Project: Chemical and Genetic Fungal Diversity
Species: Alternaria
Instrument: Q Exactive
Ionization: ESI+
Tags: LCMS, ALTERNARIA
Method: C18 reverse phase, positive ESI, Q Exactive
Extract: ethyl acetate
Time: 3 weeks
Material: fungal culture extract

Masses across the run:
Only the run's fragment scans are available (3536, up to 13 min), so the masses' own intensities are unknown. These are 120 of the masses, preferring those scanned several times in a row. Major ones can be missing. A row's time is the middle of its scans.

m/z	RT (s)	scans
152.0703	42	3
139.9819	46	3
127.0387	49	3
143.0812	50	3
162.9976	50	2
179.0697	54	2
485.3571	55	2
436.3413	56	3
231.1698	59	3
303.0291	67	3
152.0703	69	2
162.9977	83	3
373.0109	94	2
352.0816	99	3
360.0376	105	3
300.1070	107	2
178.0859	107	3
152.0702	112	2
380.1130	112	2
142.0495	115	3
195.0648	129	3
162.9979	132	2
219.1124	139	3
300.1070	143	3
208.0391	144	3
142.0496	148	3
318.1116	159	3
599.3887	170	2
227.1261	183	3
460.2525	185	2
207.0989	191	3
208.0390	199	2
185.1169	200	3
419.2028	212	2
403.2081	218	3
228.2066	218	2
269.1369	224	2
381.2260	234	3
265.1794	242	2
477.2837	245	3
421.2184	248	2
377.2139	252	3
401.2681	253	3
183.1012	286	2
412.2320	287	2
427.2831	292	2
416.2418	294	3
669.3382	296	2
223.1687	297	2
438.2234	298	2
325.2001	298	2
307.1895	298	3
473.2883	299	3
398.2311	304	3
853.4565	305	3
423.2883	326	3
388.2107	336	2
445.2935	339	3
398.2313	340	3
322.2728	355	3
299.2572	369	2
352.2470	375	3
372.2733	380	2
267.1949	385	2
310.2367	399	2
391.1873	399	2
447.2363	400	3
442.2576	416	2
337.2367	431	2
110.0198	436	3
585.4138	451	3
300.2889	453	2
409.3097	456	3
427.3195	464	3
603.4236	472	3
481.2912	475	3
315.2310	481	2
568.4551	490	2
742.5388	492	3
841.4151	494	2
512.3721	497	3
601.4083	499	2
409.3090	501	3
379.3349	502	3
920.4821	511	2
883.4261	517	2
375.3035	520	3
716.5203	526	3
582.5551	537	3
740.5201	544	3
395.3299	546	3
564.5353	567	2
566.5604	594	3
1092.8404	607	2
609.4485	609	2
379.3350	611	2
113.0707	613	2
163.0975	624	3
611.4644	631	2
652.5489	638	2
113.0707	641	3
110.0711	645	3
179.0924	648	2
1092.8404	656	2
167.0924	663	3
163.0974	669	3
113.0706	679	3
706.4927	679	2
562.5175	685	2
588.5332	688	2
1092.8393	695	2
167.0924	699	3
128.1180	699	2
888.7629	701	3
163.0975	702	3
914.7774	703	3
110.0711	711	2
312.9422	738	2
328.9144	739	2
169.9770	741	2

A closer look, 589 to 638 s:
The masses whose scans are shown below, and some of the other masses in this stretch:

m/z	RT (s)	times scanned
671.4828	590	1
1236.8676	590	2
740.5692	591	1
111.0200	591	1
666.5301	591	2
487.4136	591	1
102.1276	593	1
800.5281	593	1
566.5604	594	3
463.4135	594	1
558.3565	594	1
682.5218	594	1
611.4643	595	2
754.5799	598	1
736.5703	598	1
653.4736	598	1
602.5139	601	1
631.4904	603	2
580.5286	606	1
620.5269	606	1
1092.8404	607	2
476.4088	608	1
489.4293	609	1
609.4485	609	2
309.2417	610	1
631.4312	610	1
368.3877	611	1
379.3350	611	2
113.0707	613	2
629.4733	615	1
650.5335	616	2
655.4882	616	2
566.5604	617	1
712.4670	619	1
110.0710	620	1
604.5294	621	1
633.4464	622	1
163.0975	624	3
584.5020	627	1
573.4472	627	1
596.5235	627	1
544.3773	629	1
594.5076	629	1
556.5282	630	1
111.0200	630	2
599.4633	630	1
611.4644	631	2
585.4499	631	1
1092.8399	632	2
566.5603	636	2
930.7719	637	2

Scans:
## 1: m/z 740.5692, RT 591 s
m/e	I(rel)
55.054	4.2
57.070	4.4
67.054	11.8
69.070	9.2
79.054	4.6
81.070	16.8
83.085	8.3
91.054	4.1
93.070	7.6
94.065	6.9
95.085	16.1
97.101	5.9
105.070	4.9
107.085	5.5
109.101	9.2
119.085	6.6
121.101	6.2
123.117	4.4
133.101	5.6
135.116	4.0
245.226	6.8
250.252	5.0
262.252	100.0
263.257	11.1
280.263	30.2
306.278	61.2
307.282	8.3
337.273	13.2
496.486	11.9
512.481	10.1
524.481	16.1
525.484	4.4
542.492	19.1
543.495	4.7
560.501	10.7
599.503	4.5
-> By mass alone: 119.085 C9H11+, 109.101 C8H13+, 107.085 C8H11+, 97.101 C7H13+, 95.085 C7H11+, 94.065 C6H8N+, 93.070 C7H9+, 83.085 C6H11+, 81.070 C6H9+, 69.070 C5H9+, 67.054 C5H7+. Formula: undetermined. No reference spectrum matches.

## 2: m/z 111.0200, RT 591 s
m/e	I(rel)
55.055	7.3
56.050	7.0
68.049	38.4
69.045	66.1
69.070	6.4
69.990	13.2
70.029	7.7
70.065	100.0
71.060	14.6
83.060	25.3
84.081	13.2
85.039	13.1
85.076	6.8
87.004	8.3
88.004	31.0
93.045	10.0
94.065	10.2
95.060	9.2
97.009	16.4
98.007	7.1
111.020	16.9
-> Formula: undetermined. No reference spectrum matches.

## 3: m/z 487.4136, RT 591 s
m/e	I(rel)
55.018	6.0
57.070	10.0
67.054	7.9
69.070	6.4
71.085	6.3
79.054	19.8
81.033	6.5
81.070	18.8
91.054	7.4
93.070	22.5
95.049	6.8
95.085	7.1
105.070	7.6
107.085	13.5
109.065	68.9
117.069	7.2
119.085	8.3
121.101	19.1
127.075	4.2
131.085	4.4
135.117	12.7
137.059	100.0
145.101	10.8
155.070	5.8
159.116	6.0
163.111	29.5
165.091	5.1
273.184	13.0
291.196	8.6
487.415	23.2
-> Formula C32H54O3 ([M+H]+), rings plus double bonds: 6. No structure assigned.
Peak assignments:
- 55.018 C3H3O+
- 57.070 C4H9+
- 67.054 C5H7+
- 69.070 C5H9+
- 71.085 C5H11+
- 79.054 C6H7+
- 81.033 C5H5O+
- 81.070 C6H9+
- 91.054 C7H7+
- 93.070 C7H9+
- 95.049 C6H7O+
- 95.085 C7H11+
- 105.070 C8H9+
- 107.085 C8H11+
- 109.065 C7H9O+
- 117.069 C9H9+
- 119.085 C9H11+
- 127.075 C7H11O2+
- 131.085 C10H11+
- 135.117 C10H15+
- 137.059 C8H9O2+
- 145.101 C11H13+
- 155.070 C8H11O3+
- 159.116 C12H15+
- 163.111 C11H15O+
- 165.091 C10H13O2+
- 273.184 C18H25O2+
- 487.415 C32H55O3+ precursor

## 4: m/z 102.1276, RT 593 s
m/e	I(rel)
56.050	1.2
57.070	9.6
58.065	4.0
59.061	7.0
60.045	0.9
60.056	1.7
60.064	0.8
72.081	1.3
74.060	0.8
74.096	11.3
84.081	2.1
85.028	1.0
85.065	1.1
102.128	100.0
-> Tentatively Triethylamine, CCN(CC)CC (C6H15N, [M+H]+). Confidence 0.61. Class: Organonitrogen compounds.
Peak assignments:
- 57.070 C4H9+
- 58.065 C3H8N+
- 72.081 C4H10N+
- 74.096 C4H12N+
- 102.128 C6H16N+ precursor
Candidates for C6H15N [M+H]+, with the chance of each:
- Triethylamine, CCN(CC)CC: 0.61
- N,N-dimethylbutylamine, CCCCN(C)C: 0.04
- hexylamine, CCCCCCN: 0.03
- none of these: 0.32

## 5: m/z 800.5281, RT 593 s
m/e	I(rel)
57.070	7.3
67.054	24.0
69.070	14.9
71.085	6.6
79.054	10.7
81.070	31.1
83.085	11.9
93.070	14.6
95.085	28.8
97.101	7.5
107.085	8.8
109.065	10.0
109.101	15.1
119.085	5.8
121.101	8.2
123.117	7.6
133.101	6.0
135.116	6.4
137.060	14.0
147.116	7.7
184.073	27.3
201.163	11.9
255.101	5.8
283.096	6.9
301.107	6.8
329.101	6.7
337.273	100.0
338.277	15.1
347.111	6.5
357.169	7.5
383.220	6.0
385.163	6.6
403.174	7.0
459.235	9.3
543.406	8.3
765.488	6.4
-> By mass alone: 147.116 C11H15+, 137.060 C8H9O2+, 135.116 C10H15+, 123.117 C9H15+, 119.085 C9H11+, 109.101 C8H13+, 109.065 C7H9O+, 107.085 C8H11+, 97.101 C7H13+, 95.085 C7H11+, 93.070 C7H9+, 83.085 C6H11+, 81.070 C6H9+, 79.054 C6H7+, 71.085 C5H11+, 69.070 C5H9+, 67.054 C5H7+, 57.070 C4H9+. Formula: undetermined. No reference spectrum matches.

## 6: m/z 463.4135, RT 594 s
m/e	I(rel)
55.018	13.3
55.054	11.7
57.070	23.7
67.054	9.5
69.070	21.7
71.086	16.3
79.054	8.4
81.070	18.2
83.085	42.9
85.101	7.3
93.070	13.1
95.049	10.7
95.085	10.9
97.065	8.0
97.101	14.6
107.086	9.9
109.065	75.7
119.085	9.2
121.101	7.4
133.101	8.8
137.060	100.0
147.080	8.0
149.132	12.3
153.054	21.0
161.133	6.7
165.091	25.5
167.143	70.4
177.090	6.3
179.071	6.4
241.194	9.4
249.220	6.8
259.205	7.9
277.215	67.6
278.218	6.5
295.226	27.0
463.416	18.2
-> Tentative composition C30H55O3+. Confidence 0.87.
Peak assignments:
- 55.018 C3H3O+
- 55.054 C4H7+
- 57.070 C4H9+
- 67.054 C5H7+
- 69.070 C5H9+
- 71.086 C5H11+
- 79.054 C6H7+
- 81.070 C6H9+
- 83.085 C6H11+
- 85.101 C6H13+
- 93.070 C7H9+
- 95.049 C6H7O+
- 95.085 C7H11+
- 97.065 C6H9O+
- 97.101 C7H13+
- 107.086 C8H11+
- 109.065 C7H9O+
- 119.085 C9H11+
- 137.060 C8H9O2+
- 147.080 C10H11O+
- 149.132 C11H17+
- 153.054 C8H9O3+
- 161.133 C12H17+
- 165.091 C10H13O2+
- 167.143 C11H19O+
- 177.090 C11H13O2+
- 241.194 C18H25+
- 249.220 C17H29O+
- 277.215 C18H29O2+
- 295.226 C18H31O3+
- 463.416 C30H55O3+ precursor

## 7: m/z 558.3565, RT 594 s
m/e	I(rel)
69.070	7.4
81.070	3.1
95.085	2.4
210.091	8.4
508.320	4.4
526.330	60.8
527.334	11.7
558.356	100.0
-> Tentative composition C36H48NO4+. Confidence 0.51.
Peak assignments:
- 69.070 C5H9+
- 81.070 C6H9+
- 95.085 C7H11+
- 210.091 C14H12NO+
- 508.320 C35H42NO2+
- 526.330 C35H44NO3+
- 558.356 C36H48NO4+ precursor

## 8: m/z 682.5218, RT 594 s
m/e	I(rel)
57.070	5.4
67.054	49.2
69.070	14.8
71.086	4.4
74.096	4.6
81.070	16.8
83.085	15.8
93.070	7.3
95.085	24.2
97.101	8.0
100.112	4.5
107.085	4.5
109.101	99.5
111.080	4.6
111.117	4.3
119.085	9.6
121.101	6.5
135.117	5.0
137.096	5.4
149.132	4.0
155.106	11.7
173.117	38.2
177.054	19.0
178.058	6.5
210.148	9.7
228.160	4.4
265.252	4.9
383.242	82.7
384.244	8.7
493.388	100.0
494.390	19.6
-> Tentative composition C39H72NO8+.
Peak assignments:
- 57.070 C4H9+
- 67.054 C5H7+
- 69.070 C5H9+
- 71.086 C5H11+
- 81.070 C6H9+
- 83.085 C6H11+
- 93.070 C7H9+
- 95.085 C7H11+
- 97.101 C7H13+
- 107.085 C8H11+
- 109.101 C8H13+
- 111.080 C7H11O+
- 111.117 C8H15+
- 119.085 C9H11+
- 135.117 C10H15+
- 137.096 C9H13O+
- 149.132 C11H17+
- 155.106 C9H15O2+
- 173.117 C9H17O3+
- 177.054 C10H9O3+
- 210.148 C12H20NO2+
- 228.160 C12H22NO3+
- 265.252 C18H33O+
- 383.242 C21H35O6+
- 493.388 C30H53O5+

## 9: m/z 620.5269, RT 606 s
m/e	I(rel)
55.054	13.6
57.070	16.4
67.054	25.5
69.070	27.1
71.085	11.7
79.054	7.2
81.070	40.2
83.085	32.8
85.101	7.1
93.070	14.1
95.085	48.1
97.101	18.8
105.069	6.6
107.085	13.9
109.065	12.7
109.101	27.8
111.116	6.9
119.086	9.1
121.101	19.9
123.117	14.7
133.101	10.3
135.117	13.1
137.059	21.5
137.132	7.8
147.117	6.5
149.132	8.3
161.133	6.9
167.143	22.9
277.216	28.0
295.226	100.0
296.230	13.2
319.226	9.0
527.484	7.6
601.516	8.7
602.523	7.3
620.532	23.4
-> By mass alone: 167.143 C11H19O+, 149.132 C11H17+, 147.117 C11H15+, 137.132 C10H17+, 137.059 C8H9O2+, 135.117 C10H15+, 123.117 C9H15+, 119.086 C9H11+, 111.116 C8H15+, 109.101 C8H13+, 109.065 C7H9O+, 107.085 C8H11+, 105.069 C8H9+, 97.101 C7H13+, 95.085 C7H11+, 93.070 C7H9+, 85.101 C6H13+, 83.085 C6H11+, 81.070 C6H9+, 79.054 C6H7+, 71.085 C5H11+, 69.070 C5H9+, 67.054 C5H7+, 57.070 C4H9+, 55.054 C4H7+. Formula: undetermined. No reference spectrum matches.

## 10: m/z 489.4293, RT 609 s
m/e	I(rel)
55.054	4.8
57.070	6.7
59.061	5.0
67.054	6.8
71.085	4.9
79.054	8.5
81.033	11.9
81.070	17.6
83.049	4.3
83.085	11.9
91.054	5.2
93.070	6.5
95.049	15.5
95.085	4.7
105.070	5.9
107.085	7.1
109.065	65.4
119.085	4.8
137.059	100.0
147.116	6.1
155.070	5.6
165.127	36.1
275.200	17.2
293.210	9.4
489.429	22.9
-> Tentative composition C32H57O3+. Another ion of the same compound would help confirm this. Confidence 0.65.
Peak assignments:
- 55.054 C4H7+
- 57.070 C4H9+
- 67.054 C5H7+
- 71.085 C5H11+
- 79.054 C6H7+
- 81.033 C5H5O+
- 81.070 C6H9+
- 83.049 C5H7O+
- 83.085 C6H11+
- 91.054 C7H7+
- 93.070 C7H9+
- 95.049 C6H7O+
- 95.085 C7H11+
- 105.070 C8H9+
- 107.085 C8H11+
- 109.065 C7H9O+
- 119.085 C9H11+
- 137.059 C8H9O2+
- 147.116 C11H15+
- 155.070 C8H11O3+
- 165.127 C11H17O+
- 275.200 C18H27O2+
- 293.210 C18H29O3+
- 489.429 C32H57O3+ precursor

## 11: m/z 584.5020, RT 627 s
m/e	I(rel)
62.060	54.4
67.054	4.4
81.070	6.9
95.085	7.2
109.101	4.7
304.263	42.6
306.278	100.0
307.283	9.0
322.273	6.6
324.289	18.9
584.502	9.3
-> C38H66NO3+; most likely C38H65NO3 as [M+H]+. No structure assigned. Confidence 0.71.
Peak assignments:
- 62.060 C2H8NO+
- 67.054 C5H7+
- 81.070 C6H9+
- 95.085 C7H11+
- 109.101 C8H13+
- 304.263 C20H34NO+
- 306.278 C20H36NO+
- 322.273 C20H36NO2+
- 324.289 C20H38NO2+
- 584.502 C38H66NO3+ precursor
Candidates for C38H65NO3 [M+H]+, with the chance of each:
- CCC=CCC=CCC=CCCCCCCCC(=O)OCCNC(=O)CCCCCCCC=CCC=CCCCCC (in silico): 0.10
- CCC=CCC=CCC=CCCCCCCCC(=O)N(CCO)C(=O)CCCCCCCC=CCC=CCCCCC (in silico): 0.05
- none of these: 0.85

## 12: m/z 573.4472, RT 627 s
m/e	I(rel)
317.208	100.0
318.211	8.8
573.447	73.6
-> Tentative composition C34H62NaO5+. This scan alone may not settle the call. Confidence 0.74.
Peak assignments:
- 317.208 C18H30NaO3+
- 573.447 C34H62NaO5+ precursor

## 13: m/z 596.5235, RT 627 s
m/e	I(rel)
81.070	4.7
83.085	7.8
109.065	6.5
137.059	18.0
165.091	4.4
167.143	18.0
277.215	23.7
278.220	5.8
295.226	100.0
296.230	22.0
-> C36H70NO5+; most likely C36H66O5 as [M+NH4]+. No structure assigned. This scan alone may not settle the call. Confidence 0.89.
Peak assignments:
- 81.070 C6H9+
- 83.085 C6H11+
- 109.065 C7H9O+
- 137.059 C8H9O2+
- 165.091 C10H13O2+
- 167.143 C11H19O+
- 277.215 C18H29O2+
- 295.226 C18H31O3+

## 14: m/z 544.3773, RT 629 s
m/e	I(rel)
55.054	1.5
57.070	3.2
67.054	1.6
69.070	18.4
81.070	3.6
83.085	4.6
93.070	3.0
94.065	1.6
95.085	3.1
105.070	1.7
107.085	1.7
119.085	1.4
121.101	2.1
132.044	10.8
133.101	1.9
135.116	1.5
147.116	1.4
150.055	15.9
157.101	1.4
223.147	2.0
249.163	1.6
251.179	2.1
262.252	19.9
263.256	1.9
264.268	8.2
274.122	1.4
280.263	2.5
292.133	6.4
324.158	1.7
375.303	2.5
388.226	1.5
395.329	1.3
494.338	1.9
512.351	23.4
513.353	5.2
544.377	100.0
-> Mass differences fit CH4O to 512.351. Candidate ion formulas, none certain: C36H50NO3+, score 0.81. If C36H50NO3+: assigned product ions: 512.351 C35H46NO2+, 388.226 C26H30NO2+, 375.303 C28H39+, 324.158 C20H22NO3+, 292.133 C19H18NO2+, 280.263 C18H34NO+, 274.122 C19H16NO+, 264.268 C18H34N+, 262.252 C18H32N+, 251.179 C19H23+, 249.163 C19H21+, 223.147 C17H19+, 157.101 C12H13+, 150.055 C8H8NO2+, 147.116 C11H15+, 135.116 C10H15+, 132.044 C8H6NO+, 119.085 C9H11+, 107.085 C8H11+, 105.070 C8H9+, 95.085 C7H11+, 94.065 C6H8N+, 93.070 C7H9+, 83.085 C6H11+, 81.070 C6H9+, 69.070 C5H9+, 67.054 C5H7+, 57.070 C4H9+, 55.054 C4H7+. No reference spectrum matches.

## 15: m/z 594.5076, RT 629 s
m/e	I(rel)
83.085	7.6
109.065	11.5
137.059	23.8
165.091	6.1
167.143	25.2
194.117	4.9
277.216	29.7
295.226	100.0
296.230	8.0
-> C36H68NO5+; most likely C36H64O5 as [M+NH4]+. No structure assigned. Confidence 0.80.
Peak assignments:
- 83.085 C6H11+
- 109.065 C7H9O+
- 137.059 C8H9O2+
- 165.091 C10H13O2+
- 167.143 C11H19O+
- 194.117 C11H16NO2+
- 277.216 C18H29O2+
- 295.226 C18H31O3+

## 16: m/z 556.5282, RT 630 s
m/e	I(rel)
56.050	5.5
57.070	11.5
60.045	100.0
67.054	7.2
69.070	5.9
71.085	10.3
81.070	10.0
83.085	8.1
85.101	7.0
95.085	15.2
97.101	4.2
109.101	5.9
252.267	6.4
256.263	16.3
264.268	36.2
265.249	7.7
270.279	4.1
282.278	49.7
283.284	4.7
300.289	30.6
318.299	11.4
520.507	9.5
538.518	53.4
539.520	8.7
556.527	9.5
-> Likely the lipid Cer 34:0;O3 (C34H69NO4, [M+H]+). Confidence 0.71.
Peak assignments:
- 56.050 C3H6N+
- 57.070 C4H9+
- 60.045 C2H6NO+
- 67.054 C5H7+
- 69.070 C5H9+
- 71.085 C5H11+
- 81.070 C6H9+
- 83.085 C6H11+
- 85.101 C6H13+
- 95.085 C7H11+
- 97.101 C7H13+
- 109.101 C8H13+
- 252.267 C17H34N+
- 256.263 C16H34NO+
- 264.268 C18H34N+
- 270.279 C17H36NO+
- 282.278 C18H36NO+
- 300.289 C18H38NO2+
- 318.299 C18H40NO3+
- 520.507 C34H66NO2+
- 538.518 C34H68NO3+
- 556.527 C34H70NO4+ precursor

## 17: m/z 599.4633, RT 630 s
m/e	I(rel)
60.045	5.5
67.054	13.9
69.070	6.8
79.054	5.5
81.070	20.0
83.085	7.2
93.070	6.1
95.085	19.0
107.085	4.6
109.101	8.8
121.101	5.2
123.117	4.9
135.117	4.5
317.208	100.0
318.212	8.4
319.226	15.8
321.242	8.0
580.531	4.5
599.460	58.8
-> Elutes with scan 15, and together they fit one molecule, C36H64O5, as [M+NH4]+ there and [M+Na]+ here. The ion is then C36H64NaO5+.
Peak assignments:
- 67.054 C5H7+
- 69.070 C5H9+
- 79.054 C6H7+
- 81.070 C6H9+
- 83.085 C6H11+
- 93.070 C7H9+
- 95.085 C7H11+
- 107.085 C8H11+
- 109.101 C8H13+
- 123.117 C9H15+
- 135.117 C10H15+
- 317.208 C18H30NaO3+
- 319.226 C20H31O3+
- 321.242 C20H33O3+
- 599.460 C36H64NaO5+ precursor

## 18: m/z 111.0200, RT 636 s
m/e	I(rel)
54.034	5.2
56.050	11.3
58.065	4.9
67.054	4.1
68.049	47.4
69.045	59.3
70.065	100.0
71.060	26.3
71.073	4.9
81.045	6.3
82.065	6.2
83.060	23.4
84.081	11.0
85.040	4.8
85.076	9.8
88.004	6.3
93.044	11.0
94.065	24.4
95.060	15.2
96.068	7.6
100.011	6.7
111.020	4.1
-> Formula: undetermined. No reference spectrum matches.

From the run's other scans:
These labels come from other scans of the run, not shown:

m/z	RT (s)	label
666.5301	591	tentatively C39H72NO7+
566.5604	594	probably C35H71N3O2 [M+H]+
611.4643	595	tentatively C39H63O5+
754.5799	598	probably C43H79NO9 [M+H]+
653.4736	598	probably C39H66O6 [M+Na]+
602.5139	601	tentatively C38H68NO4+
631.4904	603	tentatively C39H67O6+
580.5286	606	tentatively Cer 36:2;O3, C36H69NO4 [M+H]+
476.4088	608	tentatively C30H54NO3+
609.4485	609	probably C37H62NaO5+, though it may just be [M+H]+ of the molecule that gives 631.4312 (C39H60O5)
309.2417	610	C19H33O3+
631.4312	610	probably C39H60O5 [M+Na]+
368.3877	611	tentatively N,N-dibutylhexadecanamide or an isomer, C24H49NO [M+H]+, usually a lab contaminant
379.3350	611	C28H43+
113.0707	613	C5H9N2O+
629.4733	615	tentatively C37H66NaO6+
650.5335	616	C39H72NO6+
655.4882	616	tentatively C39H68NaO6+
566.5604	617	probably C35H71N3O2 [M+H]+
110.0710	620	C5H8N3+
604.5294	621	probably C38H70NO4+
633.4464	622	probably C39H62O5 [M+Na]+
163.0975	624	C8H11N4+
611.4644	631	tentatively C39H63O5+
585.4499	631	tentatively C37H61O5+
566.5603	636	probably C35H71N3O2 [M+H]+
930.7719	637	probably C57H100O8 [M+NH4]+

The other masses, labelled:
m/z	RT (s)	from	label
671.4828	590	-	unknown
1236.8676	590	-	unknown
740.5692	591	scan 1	unknown
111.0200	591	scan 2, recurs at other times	unknown (perhaps background, or a peak's tail)
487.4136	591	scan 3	probably C32H54O3 [M+H]+
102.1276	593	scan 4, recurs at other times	tentatively Triethylamine, C6H15N [M+H]+, usually a lab contaminant (perhaps background, or a peak's tail)
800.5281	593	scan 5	unknown
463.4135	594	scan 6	tentatively C30H55O3+
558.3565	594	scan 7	tentatively C36H48NO4+
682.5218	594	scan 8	tentatively C39H72NO8+
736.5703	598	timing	probably [M+H-H2O]+ of the molecule that gives 754.5799 (C43H79NO9)
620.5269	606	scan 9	unknown
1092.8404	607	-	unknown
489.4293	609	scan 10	tentatively C32H57O3+
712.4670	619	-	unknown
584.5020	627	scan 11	probably C38H65NO3 [M+H]+
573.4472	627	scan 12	tentatively C34H62NaO5+
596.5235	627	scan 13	probably C36H66O5 [M+NH4]+
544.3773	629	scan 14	unknown
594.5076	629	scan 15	probably C36H64O5 [M+NH4]+
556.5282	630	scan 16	likely Cer 34:0;O3, C34H69NO4 [M+H]+
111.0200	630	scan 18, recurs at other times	unknown (perhaps background, or a peak's tail)
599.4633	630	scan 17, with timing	probably [M+Na]+ of the molecule that gives 594.5076 (C36H64O5)
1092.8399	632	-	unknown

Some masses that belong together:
- At 598 s, 2 masses probably come from one molecule, C43H79NO9: 754.5799 [M+H]+ and 736.5703 [M+H-H2O]+.
- At 629 s, 2 masses probably come from one molecule, C36H64O5: 594.5076 [M+NH4]+ and 599.4633 [M+Na]+.